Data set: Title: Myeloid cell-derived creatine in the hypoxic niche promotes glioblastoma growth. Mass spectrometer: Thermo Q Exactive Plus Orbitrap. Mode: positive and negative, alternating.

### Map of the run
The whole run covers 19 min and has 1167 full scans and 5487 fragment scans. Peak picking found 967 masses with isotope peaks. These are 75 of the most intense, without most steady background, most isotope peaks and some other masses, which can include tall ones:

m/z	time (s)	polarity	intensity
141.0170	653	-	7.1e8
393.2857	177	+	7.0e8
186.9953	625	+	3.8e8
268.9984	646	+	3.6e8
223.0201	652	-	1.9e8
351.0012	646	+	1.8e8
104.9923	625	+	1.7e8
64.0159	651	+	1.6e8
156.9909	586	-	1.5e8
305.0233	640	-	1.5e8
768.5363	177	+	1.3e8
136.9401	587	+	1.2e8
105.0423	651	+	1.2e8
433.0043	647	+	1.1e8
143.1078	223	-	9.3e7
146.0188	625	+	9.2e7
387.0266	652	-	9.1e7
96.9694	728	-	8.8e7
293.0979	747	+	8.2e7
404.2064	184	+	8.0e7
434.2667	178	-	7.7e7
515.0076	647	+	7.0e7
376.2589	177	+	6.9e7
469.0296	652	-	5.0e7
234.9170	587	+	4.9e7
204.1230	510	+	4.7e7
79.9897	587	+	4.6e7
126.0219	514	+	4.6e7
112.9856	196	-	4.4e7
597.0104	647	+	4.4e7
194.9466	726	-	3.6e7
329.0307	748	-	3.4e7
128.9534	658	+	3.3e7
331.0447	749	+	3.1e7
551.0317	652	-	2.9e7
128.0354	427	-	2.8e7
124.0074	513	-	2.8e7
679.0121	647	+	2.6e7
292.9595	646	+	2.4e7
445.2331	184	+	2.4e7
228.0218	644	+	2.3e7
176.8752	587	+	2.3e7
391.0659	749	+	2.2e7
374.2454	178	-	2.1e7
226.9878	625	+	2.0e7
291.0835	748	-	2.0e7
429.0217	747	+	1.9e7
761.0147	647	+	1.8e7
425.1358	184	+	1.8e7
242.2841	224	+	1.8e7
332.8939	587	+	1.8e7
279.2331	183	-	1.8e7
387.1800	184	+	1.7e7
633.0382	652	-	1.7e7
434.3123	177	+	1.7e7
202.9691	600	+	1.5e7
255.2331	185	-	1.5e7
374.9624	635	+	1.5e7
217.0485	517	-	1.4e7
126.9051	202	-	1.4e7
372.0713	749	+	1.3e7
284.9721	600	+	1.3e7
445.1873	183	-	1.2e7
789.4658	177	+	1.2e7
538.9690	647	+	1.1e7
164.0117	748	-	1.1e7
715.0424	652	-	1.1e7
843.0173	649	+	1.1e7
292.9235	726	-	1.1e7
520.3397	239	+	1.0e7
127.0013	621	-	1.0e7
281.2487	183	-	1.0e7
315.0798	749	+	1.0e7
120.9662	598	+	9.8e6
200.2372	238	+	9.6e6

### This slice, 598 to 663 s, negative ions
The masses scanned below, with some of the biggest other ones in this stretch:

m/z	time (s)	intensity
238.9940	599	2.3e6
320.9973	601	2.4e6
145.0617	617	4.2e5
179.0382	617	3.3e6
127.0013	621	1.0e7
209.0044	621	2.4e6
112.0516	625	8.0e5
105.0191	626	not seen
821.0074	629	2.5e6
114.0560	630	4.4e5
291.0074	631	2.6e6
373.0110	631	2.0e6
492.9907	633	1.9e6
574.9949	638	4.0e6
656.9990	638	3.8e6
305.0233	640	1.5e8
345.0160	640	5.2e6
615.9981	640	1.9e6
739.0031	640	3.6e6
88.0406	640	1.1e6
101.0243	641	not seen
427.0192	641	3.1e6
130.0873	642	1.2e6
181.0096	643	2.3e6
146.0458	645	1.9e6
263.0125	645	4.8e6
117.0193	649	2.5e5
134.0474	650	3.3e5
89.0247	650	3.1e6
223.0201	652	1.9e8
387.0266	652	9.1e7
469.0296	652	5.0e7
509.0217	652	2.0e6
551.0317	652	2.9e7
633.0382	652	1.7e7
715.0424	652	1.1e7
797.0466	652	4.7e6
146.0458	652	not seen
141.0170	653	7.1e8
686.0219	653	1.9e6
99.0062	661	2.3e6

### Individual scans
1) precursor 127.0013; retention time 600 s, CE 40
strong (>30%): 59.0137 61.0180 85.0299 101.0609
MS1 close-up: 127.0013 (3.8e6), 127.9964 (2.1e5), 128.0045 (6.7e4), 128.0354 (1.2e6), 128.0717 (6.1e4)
Composition C3H4NaO4-; not identified further. Another ion of the same compound would help confirm this. Some main peaks are unassigned, so the spectrum may be mixed.

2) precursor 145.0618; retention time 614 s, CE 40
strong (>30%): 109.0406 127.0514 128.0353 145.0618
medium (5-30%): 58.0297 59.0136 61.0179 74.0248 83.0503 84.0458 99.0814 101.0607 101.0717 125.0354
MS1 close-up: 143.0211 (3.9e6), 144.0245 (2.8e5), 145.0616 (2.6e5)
C5H10N2O3, seen as [M-H]-. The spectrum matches Glutamine, NC(=O)CCC(N)C(=O)O (MSI level 2). The isomer Ala-gly (CC(N)C(=O)NCC(=O)O) fits about as well. (Carboxylic acids and derivatives).
Assigned peaks: 145.0618 C5H9N2O3- (precursor); 128.0353 C5H6NO3- (loss of NH3); 127.0514 C5H7N2O2- (loss of H2O); 109.0406 C5H5N2O- (loss of 2 H2O); 101.0717 C4H9N2O- (loss of CO2); 84.0458 C4H6NO- (loss of CH3NO2); 74.0248 C2H4NO2- (loss of C3H5NO); 58.0297 C2H4NO- (loss of C3H5NO2)

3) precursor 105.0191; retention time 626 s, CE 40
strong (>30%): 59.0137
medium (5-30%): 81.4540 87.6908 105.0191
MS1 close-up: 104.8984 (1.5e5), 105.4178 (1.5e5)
Composition C3H5O4-; not identified further. A better scan would help confirm this.
Assigned peaks: 105.0191 C3H5O4- (precursor); 59.0137 C2H3O2- (loss of CH2O2)

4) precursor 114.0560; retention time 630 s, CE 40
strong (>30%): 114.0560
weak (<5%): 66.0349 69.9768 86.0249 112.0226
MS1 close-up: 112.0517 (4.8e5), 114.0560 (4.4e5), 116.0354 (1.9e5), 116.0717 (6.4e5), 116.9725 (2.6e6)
Likely formula C5H9NO2 ([M-H]-, ion C5H8NO2-).
Possible structures for C5H9NO2 [M-H]- (probability): N-Allylglycine, C=CCNCC(=O)O (0.09); Pleurocybellaziridin, CC1(C)NC1C(=O)O (0.07); something else (0.84)
Assigned peaks: 114.0560 C5H8NO2- (precursor); 86.0249 C3H4NO2- (loss of C2H4); 66.0349 C4H4N- (loss of CH4O2)

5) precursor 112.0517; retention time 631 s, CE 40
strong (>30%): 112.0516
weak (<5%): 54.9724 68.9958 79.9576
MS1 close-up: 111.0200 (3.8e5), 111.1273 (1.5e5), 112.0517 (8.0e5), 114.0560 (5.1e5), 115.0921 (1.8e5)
Best ion formula, uncertain: C4H6N3O-.

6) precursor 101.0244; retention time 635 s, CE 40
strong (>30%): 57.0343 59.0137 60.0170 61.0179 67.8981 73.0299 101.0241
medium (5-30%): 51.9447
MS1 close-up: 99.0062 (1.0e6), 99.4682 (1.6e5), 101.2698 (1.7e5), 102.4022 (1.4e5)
Composition C4H5O3-; not identified further. A better scan would help confirm this.
Assigned peaks: 101.0241 C4H5O3- (precursor); 73.0299 C3H5O2- (loss of CO); 59.0137 C2H3O2- (loss of C2H2O); 57.0343 C3H5O- (loss of CO2)

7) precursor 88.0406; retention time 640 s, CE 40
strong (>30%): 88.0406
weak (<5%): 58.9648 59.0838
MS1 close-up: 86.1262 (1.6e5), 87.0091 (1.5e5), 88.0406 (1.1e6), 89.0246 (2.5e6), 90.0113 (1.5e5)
Best ion formula, uncertain: C3H6NO2-. Possibly formed in the source.

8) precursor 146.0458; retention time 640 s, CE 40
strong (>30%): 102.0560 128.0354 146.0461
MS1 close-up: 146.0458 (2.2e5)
Composition C5H8NO4-; not identified further. Likely class: Carboxylic acids and derivatives.
Assigned peaks: 146.0461 C5H8NO4- (precursor); 128.0354 C5H6NO3- (loss of H2O); 102.0560 C4H8NO2- (loss of CO2)

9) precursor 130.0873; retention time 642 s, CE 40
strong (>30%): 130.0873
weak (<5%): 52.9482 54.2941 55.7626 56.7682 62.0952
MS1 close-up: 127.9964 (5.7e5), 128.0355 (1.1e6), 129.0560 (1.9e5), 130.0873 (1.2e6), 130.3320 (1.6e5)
Best ion formula, uncertain: C6H12NO2-. A better scan would help confirm this.

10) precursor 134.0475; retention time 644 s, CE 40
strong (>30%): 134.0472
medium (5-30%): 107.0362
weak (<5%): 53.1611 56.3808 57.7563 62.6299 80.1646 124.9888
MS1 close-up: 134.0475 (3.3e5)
Best ion formula, uncertain: C5H4N5-.
Assigned peaks: 134.0472 C5H4N5- (precursor); 107.0362 C4H3N4- (loss of HCN)

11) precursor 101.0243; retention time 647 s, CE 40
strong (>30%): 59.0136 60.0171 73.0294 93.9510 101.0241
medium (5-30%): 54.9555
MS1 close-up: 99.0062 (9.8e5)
Composition C4H5O3-; not identified further.
Assigned peaks: 101.0241 C4H5O3- (precursor); 73.0294 C3H5O2- (loss of CO); 59.0136 C2H3O2- (loss of C2H2O)

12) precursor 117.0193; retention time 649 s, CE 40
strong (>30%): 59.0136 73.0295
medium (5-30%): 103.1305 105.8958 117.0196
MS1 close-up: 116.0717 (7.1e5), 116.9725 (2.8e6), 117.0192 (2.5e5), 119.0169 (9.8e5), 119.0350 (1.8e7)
Likely formula C4H6O4 ([M-H]-, ion C4H5O4-).
Possible structures for C4H6O4 [M-H]- (probability): Succinic acid, O=C(O)CCC(=O)O (0.36); 3-Methoxy-3-oxopropanoic acid, COC(=O)CC(=O)O (0.09); something else (0.55)
Assigned peaks: 117.0196 C4H5O4- (precursor); 73.0295 C3H5O2- (loss of CO2); 59.0136 C2H3O2- (loss of C2H2O2)

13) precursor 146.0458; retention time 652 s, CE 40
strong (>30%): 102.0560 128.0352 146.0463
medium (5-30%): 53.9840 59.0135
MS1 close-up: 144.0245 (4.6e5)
Composition C5H8NO4-; not identified further. Likely class: Carboxylic acids and derivatives.
Assigned peaks: 146.0463 C5H8NO4- (precursor); 128.0352 C5H6NO3- (loss of H2O); 102.0560 C4H8NO2- (loss of CO2); 59.0135 C2H3O2- (loss of C3H5NO2)

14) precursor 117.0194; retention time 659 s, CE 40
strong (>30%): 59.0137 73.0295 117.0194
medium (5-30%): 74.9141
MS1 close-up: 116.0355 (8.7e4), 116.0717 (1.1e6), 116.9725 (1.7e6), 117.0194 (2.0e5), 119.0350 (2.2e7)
Likely formula C4H6O4 ([M-H]-, ion C4H5O4-).
Possible structures (probability): 2,5-dioxabicyclo[2.1.0]pentane, C1OC2OC12 as [M+HCOO]- (0.08); 3-methoxyoxirane-2-carboxylic acid, COC1OC1C(=O)O as [M-H]- (0.06); 3-Methoxy-3-oxopropanoic acid, COC(=O)CC(=O)O as [M-H]- (0.06); Succinic acid, O=C(O)CCC(=O)O as [M-H]- (0.06); 3-hydroxyoxetane-3-carboxylic acid, O=C(O)C1(O)COC1 as [M-H]- (0.03); something else (0.71)
Assigned peaks: 117.0194 C4H5O4- (precursor); 73.0295 C3H5O2- (loss of CO2); 59.0137 C2H3O2- (loss of C2H2O2)

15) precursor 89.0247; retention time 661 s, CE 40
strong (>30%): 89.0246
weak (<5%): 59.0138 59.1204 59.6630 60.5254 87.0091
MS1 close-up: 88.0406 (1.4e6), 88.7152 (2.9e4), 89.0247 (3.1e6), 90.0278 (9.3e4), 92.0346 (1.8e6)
Likely formula C3H6O3 ([M-H]-, ion C3H5O3-).

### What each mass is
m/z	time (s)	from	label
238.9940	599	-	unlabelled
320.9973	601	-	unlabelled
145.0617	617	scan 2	putatively Glutamine or an isomer, C5H10N2O3 [M-H]-
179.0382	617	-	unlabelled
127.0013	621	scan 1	probably C3H4NaO4- (the spectrum may be mixed)
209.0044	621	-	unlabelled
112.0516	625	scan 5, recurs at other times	tentatively C4H6N3O- (perhaps background, or a peak's tail)
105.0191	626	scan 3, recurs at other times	probably C3H5O4- (not in the survey scan, so doubtful) (perhaps background, or a peak's tail)
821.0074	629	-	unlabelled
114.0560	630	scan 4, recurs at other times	probably C5H9NO2 [M-H]- (perhaps background, or a peak's tail)
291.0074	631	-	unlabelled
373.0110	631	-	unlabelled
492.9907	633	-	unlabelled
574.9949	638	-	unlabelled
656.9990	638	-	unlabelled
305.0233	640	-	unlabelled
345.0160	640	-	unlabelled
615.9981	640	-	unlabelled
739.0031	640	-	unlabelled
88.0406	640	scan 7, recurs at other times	tentatively C3H6NO2- (perhaps background, or a peak's tail)
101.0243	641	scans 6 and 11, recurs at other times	probably C4H5O3- (not in the survey scan, so doubtful) (perhaps background, or a peak's tail)
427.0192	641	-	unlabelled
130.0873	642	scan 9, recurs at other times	tentatively C6H12NO2- (perhaps background, or a peak's tail)
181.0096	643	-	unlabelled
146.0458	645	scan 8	C5H8NO4-
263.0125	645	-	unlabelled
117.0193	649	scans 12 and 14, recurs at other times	probably C4H6O4 [M-H]- (perhaps background, or a peak's tail)
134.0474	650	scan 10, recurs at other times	tentatively C5H4N5- (perhaps background, or a peak's tail)
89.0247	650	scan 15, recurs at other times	probably C3H6O3 [M-H]- (perhaps background, or a peak's tail)
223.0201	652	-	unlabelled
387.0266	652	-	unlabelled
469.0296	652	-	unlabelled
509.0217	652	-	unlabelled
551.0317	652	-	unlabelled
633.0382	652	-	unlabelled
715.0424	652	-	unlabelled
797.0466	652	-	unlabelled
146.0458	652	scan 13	C5H8NO4- (not in the survey scan, so doubtful)
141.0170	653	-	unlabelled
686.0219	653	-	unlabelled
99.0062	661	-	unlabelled